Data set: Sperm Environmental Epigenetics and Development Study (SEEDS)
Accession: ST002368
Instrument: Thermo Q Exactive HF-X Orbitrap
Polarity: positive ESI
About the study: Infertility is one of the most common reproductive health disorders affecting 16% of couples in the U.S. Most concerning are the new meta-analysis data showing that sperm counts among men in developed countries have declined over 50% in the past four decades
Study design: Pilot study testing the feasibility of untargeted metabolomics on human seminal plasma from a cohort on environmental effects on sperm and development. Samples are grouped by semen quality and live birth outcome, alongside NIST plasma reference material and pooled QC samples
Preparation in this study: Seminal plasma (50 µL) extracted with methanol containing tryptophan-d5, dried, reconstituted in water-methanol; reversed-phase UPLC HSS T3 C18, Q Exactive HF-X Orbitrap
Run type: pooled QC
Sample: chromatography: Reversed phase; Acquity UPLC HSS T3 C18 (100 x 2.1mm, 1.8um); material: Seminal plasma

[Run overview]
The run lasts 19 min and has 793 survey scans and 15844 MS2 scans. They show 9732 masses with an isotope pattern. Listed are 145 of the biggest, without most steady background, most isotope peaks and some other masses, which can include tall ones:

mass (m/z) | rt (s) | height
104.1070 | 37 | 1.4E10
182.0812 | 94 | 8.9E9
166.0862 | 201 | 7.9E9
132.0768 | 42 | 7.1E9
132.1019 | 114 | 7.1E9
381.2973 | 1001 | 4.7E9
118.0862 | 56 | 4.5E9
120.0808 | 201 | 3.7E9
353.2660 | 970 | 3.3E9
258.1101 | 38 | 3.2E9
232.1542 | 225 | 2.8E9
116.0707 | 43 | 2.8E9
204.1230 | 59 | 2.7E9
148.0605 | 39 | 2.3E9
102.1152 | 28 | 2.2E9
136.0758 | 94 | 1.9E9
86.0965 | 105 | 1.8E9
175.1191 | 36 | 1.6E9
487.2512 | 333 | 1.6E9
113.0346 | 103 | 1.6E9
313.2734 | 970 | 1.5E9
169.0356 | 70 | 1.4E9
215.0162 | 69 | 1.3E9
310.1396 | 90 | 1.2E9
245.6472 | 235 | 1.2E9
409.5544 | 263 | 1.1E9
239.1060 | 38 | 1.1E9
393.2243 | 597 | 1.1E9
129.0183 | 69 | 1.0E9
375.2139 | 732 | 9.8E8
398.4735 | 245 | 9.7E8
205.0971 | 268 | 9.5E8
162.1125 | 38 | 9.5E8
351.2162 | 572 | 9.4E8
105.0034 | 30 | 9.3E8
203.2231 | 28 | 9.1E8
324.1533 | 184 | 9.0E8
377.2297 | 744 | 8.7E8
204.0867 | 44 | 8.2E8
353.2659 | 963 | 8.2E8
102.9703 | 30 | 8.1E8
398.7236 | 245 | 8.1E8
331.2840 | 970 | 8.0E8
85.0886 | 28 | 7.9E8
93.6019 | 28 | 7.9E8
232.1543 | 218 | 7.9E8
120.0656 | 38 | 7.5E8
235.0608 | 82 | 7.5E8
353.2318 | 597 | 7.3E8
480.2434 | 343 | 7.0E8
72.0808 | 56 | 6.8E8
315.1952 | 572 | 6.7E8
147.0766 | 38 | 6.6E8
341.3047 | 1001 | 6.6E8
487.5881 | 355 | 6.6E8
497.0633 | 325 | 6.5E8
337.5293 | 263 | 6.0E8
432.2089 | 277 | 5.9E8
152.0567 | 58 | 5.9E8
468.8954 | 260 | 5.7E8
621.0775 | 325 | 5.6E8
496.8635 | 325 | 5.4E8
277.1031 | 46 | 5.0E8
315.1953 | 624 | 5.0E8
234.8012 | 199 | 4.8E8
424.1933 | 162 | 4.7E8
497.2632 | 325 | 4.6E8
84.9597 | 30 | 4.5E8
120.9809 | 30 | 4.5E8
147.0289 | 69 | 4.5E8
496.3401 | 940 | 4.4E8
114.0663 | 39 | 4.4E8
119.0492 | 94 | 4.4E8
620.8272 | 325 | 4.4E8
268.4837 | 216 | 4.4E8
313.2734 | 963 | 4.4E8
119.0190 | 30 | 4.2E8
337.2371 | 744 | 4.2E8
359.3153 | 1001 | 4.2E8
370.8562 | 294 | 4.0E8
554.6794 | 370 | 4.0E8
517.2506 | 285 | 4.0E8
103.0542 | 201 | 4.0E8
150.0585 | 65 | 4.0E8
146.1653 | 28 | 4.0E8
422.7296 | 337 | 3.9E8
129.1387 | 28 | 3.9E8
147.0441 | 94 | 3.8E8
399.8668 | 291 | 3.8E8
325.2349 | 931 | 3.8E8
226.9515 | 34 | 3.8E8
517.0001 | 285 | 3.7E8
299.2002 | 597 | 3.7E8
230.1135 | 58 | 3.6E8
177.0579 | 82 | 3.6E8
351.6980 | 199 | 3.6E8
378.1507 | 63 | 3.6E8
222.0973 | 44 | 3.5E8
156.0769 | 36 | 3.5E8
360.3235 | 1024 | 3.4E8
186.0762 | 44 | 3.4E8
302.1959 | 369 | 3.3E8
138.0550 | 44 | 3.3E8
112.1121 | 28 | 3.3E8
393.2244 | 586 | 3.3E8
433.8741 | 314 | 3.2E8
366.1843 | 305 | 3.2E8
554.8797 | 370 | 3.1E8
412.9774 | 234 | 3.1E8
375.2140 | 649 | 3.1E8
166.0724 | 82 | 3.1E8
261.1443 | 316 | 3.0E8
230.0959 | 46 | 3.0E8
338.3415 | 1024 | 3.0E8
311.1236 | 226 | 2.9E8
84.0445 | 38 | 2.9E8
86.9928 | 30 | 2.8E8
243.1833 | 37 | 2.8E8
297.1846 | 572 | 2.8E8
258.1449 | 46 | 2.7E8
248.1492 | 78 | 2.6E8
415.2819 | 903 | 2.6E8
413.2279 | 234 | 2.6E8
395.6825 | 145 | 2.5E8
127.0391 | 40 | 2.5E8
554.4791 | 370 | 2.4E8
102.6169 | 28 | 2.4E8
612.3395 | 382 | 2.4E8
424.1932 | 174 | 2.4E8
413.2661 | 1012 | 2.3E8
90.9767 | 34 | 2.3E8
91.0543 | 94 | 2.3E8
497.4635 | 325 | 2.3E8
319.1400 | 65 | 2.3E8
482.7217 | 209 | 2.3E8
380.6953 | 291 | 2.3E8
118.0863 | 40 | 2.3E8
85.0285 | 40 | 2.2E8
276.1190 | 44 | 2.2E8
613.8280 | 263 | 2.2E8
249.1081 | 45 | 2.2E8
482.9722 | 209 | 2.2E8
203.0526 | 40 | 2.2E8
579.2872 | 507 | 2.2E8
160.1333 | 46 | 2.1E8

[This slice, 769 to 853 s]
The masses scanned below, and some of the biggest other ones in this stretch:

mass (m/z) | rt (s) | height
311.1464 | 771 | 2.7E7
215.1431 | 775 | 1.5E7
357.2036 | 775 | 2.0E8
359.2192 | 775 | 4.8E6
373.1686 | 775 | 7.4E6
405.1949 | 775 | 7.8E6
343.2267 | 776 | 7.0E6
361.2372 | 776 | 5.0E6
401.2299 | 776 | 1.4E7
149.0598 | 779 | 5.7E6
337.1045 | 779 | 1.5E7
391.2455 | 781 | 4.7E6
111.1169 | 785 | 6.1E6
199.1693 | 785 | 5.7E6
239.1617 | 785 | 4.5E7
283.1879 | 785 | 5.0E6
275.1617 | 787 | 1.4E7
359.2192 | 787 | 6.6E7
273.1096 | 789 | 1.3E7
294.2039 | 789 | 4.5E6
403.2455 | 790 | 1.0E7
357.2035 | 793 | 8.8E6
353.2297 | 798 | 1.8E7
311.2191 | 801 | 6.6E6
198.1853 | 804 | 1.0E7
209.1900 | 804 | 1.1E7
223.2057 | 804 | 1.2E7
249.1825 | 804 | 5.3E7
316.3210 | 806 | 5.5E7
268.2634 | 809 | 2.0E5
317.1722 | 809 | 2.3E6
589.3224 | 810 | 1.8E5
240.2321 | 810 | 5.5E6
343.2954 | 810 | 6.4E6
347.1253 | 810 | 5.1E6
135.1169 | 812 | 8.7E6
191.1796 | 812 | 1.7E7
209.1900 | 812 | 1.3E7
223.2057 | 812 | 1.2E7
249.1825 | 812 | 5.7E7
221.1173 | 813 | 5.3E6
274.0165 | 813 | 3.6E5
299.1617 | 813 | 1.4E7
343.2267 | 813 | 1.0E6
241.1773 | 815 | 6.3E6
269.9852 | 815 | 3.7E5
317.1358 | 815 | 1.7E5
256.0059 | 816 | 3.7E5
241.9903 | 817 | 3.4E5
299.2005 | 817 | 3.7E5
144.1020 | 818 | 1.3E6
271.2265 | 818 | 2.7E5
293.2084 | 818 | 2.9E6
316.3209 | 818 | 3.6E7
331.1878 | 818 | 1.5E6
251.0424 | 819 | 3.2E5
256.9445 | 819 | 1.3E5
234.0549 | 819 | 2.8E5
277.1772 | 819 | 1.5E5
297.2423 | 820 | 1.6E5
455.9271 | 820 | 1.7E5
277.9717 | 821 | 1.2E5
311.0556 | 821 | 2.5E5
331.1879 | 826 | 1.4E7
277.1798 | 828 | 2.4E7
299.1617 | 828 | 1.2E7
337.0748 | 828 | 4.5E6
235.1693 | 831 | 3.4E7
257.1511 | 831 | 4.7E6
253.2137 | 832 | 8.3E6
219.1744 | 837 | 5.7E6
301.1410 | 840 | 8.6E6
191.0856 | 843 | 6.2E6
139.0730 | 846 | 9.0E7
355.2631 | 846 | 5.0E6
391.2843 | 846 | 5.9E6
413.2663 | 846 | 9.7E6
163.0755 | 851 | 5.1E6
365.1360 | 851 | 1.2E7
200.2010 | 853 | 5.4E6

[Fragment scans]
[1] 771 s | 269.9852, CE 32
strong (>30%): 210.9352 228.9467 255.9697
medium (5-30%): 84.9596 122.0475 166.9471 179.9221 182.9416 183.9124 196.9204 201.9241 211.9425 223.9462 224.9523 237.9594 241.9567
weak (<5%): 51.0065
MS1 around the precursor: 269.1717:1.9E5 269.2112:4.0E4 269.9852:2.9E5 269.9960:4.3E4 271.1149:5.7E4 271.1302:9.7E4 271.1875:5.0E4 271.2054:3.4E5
Reads as inorganic or metal-containing ion.

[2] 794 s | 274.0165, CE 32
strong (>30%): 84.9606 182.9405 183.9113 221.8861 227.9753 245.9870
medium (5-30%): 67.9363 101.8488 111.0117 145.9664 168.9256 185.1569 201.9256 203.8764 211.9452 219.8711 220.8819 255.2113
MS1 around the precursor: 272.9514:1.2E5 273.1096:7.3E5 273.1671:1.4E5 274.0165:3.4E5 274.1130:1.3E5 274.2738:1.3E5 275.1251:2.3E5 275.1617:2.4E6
Reads as inorganic or metal-containing ion.

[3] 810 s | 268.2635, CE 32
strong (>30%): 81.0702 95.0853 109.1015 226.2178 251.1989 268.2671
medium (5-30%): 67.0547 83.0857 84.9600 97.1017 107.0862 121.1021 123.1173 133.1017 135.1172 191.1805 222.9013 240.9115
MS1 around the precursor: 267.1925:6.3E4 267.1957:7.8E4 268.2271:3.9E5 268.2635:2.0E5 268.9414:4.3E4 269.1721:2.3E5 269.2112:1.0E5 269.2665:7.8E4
Tentative formulas, best first: C17H34NO+, score 0.62. If C17H34NO+: peaks explained: 191.1805 C14H23+, 135.1172 C10H15+, 133.1017 C10H13+, 123.1173 C9H15+, 121.1021 C9H13+, 109.1015 C8H13+, 107.0862 C8H11+, 97.1017 C7H13+, 95.0853 C7H11+, 83.0857 C6H11+, 81.0702 C6H9+, 67.0547 C5H7+. Neutral losses: C3H6 to 226.2178. The spectrum may be mixed.

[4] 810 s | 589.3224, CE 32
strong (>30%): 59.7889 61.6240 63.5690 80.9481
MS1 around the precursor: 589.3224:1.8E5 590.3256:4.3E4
Composition C29H49O12+; not identified further. Another ion of the same compound would help confirm this. Much of the strong signal is not assigned to this ion.

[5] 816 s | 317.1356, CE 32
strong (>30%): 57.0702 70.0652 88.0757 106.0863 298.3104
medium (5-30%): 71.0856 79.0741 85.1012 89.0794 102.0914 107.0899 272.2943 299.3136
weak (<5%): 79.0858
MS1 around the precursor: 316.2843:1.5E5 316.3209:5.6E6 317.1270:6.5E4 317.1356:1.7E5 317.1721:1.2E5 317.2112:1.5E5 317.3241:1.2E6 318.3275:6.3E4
Fragments with one fitting formula: 106.0863 C4H12NO2+, 102.0914 C5H12NO+, 88.0757 C4H10NO+, 85.1012 C6H13+, 71.0856 C5H11+, 70.0652 C4H8N+, 57.0702 C4H9+. The spectrum may be mixed.

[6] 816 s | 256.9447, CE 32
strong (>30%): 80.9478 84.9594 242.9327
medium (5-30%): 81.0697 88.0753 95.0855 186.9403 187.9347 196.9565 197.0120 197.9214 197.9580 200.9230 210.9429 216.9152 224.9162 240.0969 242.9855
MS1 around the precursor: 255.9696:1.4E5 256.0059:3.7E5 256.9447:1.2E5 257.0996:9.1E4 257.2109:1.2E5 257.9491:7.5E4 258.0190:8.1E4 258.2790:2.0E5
Reads as inorganic or metal-containing ion. The spectrum may be mixed.

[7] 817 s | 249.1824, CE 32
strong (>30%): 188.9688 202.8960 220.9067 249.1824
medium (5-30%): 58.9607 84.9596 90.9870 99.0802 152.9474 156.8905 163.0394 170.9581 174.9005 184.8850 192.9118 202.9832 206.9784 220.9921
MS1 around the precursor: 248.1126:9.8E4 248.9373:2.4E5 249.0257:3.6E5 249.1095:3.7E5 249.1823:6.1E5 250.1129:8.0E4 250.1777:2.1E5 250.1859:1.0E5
Reads as inorganic or metal-containing ion. The spectrum may be mixed.

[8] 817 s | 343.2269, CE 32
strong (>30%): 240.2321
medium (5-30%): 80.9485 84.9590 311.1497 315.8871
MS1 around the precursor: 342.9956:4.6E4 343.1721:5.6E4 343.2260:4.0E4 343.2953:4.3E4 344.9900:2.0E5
Composition C22H31O3+; not identified further. A better scan would help confirm this. Much of the strong signal is not assigned to this ion. The spectrum may be mixed.

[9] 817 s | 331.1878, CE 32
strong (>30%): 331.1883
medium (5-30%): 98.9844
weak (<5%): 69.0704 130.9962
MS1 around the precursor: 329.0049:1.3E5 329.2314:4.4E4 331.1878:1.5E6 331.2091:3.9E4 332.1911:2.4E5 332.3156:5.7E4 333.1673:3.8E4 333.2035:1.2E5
Tentative composition C18H28NaO4+.
Peaks:
69.0704: C5H9+
331.1883: C18H28NaO4+ (precursor)

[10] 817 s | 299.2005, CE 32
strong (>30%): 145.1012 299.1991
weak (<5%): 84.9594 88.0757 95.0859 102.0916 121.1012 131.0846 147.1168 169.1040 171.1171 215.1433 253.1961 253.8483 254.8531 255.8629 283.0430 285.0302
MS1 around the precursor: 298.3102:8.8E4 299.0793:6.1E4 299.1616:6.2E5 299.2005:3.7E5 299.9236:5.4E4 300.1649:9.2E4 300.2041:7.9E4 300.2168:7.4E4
Composition C20H27O2+; not identified further. Likely class: Prenol lipids.
Peaks:
95.0859: C7H11+
121.1012: C9H13+
131.0846: C10H11+
145.1012: C11H13+
147.1168: C11H15+
171.1171: C13H15+
215.1433: C15H19O+ (loss of C5H8O)
253.1961: C19H25+ (loss of CH2O2)
299.1991: C20H27O2+ (precursor)

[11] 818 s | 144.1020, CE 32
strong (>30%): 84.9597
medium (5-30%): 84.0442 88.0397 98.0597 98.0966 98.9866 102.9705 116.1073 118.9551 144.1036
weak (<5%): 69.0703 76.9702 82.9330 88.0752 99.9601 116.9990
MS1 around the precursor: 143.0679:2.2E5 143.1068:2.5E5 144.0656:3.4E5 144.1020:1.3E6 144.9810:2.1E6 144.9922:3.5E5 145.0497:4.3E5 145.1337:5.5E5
Composition C7H14NO2+; not identified further. Much of the strong signal is not assigned to this ion.

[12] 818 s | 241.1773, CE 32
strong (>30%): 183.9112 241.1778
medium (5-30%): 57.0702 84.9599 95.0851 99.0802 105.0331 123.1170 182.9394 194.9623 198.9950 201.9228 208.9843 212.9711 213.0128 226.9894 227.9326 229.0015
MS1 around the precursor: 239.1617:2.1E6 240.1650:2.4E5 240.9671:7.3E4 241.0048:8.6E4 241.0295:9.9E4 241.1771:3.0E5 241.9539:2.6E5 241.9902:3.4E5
Fragments with one fitting formula: 57.0702 C4H9+. The spectrum may be mixed.

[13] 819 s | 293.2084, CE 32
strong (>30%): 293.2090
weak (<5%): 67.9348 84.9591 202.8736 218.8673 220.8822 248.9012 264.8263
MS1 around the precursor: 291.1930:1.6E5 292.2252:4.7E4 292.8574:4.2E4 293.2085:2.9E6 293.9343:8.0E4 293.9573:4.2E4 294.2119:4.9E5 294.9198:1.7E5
Reads as inorganic or metal-containing ion.

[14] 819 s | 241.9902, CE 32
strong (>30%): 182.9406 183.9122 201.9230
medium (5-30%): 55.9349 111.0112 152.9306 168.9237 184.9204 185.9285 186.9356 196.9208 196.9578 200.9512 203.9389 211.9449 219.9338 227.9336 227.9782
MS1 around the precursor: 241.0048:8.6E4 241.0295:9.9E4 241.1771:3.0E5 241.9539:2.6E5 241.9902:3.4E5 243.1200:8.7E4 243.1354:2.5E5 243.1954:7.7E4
Reads as inorganic or metal-containing ion. The spectrum may be mixed.

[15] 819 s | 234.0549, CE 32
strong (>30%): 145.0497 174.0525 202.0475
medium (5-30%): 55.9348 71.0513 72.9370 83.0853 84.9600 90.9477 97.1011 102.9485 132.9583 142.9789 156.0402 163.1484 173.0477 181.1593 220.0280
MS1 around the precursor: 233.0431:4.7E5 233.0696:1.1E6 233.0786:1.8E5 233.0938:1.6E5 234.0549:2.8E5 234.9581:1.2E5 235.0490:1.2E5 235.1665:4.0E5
Fragments with one fitting formula: 145.0497 C6H9O4+, 83.0853 C6H11+.

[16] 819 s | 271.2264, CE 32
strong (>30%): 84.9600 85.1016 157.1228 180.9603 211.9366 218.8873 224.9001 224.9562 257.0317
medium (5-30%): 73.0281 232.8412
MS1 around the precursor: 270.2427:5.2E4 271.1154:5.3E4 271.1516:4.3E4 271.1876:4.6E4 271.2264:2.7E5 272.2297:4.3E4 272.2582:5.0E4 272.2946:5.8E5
Tentative composition C16H31O3+. Another ion of the same compound would help confirm this.

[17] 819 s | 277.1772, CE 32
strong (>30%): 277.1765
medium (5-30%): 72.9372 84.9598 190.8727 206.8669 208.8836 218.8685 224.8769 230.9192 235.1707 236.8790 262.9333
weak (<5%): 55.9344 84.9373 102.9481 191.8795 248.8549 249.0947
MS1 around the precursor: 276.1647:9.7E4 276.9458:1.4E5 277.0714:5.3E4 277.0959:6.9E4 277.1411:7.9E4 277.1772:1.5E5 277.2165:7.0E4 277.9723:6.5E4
Reads as inorganic or metal-containing ion. The spectrum may be mixed.

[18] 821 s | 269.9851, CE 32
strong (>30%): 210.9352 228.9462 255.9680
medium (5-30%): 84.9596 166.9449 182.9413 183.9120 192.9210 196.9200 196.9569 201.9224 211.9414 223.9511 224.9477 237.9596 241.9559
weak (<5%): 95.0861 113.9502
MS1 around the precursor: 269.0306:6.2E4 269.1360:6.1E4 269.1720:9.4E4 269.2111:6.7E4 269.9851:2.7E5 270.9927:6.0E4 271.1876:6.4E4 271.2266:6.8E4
Reads as inorganic or metal-containing ion.

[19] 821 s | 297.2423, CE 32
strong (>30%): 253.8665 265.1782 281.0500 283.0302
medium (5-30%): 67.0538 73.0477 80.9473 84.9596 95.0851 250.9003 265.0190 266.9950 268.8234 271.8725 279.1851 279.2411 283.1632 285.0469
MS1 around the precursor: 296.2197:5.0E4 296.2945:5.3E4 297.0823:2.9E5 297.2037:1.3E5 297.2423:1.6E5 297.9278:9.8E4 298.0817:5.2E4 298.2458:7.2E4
Tentative composition C18H33O3+. A better scan would help confirm this. Much of the strong signal is not assigned to this ion. The spectrum may be mixed.

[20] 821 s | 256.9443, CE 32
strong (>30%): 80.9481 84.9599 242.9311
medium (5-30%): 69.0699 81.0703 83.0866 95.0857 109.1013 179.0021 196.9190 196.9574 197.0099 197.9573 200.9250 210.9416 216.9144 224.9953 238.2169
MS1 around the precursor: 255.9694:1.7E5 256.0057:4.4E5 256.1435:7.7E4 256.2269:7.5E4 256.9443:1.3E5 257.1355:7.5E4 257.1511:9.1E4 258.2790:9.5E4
Reads as inorganic or metal-containing ion. The spectrum may be mixed.

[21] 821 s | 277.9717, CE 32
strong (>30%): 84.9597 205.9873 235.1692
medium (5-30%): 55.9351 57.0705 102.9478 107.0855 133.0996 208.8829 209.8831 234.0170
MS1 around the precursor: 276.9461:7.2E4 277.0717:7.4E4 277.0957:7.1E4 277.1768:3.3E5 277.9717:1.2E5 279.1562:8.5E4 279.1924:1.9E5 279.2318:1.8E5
Reads as inorganic or metal-containing ion. A better scan would help confirm this.

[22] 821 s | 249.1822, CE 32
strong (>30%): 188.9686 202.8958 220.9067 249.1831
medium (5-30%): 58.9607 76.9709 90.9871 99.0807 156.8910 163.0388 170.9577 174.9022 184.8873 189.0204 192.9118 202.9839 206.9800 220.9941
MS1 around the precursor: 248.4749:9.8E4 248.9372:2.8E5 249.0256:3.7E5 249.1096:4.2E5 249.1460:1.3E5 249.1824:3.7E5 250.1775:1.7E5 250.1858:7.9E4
Reads as inorganic or metal-containing ion. The spectrum may be mixed.

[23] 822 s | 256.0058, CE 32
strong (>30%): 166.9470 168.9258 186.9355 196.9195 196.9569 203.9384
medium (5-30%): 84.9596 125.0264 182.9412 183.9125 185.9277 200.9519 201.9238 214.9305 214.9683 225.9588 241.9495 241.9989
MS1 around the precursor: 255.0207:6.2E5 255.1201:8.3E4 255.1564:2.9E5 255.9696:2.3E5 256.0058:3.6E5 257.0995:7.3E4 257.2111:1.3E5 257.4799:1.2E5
Reads as inorganic or metal-containing ion.

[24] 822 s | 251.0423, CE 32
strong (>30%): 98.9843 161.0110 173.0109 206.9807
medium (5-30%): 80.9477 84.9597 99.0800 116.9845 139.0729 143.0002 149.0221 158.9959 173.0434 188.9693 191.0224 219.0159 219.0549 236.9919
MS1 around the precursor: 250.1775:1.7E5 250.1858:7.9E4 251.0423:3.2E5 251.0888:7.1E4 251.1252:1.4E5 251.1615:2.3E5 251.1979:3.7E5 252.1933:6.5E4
Reads as metal adduct ion. The spectrum may be mixed.

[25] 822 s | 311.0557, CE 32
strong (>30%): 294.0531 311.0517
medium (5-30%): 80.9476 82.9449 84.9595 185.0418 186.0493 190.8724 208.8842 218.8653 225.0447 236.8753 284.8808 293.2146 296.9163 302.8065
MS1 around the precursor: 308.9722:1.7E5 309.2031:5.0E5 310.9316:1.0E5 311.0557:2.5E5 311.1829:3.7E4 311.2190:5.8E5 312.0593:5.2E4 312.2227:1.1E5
No annotation. The spectrum may be mixed.

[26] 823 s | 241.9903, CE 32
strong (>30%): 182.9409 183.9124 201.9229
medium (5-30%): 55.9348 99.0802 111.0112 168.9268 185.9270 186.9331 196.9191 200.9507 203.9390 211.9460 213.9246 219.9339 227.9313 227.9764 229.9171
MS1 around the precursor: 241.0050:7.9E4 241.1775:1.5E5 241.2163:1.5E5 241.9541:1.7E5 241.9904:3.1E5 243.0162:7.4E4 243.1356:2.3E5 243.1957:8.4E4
Reads as inorganic or metal-containing ion.

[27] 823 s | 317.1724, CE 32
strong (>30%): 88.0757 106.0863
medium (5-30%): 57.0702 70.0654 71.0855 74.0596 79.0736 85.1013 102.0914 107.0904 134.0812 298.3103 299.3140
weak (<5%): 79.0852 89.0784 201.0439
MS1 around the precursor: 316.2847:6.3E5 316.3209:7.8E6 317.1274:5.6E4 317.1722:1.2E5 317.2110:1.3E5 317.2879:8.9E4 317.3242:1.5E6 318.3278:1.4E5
Fragments with one fitting formula: 134.0812 C5H12NO3+, 106.0863 C4H12NO2+, 102.0914 C5H12NO+, 88.0757 C4H10NO+, 85.1013 C6H13+, 74.0596 C3H8NO+, 71.0855 C5H11+, 70.0654 C4H8N+, 57.0702 C4H9+. The spectrum may be mixed.

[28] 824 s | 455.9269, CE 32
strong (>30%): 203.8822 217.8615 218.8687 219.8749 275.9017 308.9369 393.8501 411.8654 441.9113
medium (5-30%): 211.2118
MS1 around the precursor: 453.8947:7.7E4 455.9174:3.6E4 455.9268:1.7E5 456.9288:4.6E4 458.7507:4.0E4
Reads as inorganic or metal-containing ion.

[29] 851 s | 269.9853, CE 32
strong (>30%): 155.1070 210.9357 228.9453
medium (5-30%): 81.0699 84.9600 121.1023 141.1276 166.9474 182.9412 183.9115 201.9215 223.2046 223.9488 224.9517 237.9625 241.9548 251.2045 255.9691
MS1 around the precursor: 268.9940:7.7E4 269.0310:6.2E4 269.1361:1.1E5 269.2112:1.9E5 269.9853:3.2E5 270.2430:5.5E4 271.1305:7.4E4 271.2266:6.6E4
Reads as inorganic or metal-containing ion.

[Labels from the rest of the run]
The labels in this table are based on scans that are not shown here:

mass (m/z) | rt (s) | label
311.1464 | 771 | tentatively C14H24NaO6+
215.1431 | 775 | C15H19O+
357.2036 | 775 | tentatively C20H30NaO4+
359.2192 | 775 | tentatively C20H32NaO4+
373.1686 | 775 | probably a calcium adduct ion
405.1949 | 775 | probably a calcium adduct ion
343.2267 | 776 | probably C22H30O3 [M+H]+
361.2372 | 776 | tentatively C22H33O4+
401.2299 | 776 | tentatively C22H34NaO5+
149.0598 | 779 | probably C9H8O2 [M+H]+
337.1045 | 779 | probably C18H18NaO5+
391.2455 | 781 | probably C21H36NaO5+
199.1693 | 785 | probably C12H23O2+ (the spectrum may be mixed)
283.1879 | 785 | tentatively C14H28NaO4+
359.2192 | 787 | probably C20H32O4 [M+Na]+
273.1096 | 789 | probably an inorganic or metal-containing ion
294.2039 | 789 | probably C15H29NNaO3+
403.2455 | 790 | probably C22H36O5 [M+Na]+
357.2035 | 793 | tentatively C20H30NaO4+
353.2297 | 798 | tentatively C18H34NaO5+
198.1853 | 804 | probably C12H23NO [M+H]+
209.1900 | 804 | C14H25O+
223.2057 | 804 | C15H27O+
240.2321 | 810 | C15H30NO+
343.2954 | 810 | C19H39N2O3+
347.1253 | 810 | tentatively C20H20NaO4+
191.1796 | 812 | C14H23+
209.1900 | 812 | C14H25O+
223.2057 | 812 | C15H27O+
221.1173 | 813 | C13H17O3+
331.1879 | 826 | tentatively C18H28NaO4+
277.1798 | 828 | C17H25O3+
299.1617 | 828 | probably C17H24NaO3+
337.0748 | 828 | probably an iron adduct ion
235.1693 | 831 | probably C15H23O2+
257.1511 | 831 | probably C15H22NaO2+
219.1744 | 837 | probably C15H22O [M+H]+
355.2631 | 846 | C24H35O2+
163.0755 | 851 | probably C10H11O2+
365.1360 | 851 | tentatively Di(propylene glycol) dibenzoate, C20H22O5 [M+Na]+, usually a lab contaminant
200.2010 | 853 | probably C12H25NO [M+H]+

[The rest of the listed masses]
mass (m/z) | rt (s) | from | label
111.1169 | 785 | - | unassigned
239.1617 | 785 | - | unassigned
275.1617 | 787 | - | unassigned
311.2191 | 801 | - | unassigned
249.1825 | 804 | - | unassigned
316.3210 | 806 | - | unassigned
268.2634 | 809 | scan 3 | unassigned
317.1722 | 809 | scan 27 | unassigned
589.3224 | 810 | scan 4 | probably C29H49O12+ (the spectrum may be mixed)
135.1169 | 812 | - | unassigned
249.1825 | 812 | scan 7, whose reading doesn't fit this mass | unassigned
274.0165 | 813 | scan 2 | probably an inorganic or metal-containing ion
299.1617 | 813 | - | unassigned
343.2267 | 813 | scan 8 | probably C22H31O3+ (the spectrum may be mixed)
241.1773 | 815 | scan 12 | unassigned
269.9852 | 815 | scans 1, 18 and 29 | probably an inorganic or metal-containing ion
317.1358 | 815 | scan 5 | unassigned
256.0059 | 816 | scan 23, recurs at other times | probably an inorganic or metal-containing ion (perhaps background, or a peak's tail)
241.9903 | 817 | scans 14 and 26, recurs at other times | probably an inorganic or metal-containing ion (perhaps background, or a peak's tail)
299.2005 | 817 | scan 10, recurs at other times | C20H27O2+ (perhaps background, or a peak's tail)
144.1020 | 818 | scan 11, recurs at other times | probably C7H14NO2+ (the spectrum may be mixed) (perhaps background, or a peak's tail)
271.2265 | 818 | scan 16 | tentatively C16H31O3+
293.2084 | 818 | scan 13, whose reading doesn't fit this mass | unassigned
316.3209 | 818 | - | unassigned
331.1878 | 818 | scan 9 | tentatively C18H28NaO4+
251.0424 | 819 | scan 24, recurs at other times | probably a metal adduct ion (perhaps background, or a peak's tail)
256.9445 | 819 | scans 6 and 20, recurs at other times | probably an inorganic or metal-containing ion (perhaps background, or a peak's tail)
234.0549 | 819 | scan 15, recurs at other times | unassigned (perhaps background, or a peak's tail)
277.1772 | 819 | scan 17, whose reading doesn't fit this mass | unassigned
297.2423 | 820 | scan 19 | tentatively C18H33O3+ (the spectrum may be mixed)
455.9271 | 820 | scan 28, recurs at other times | probably an inorganic or metal-containing ion (perhaps background, or a peak's tail)
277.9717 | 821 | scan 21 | probably an inorganic or metal-containing ion
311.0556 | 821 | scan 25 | unassigned
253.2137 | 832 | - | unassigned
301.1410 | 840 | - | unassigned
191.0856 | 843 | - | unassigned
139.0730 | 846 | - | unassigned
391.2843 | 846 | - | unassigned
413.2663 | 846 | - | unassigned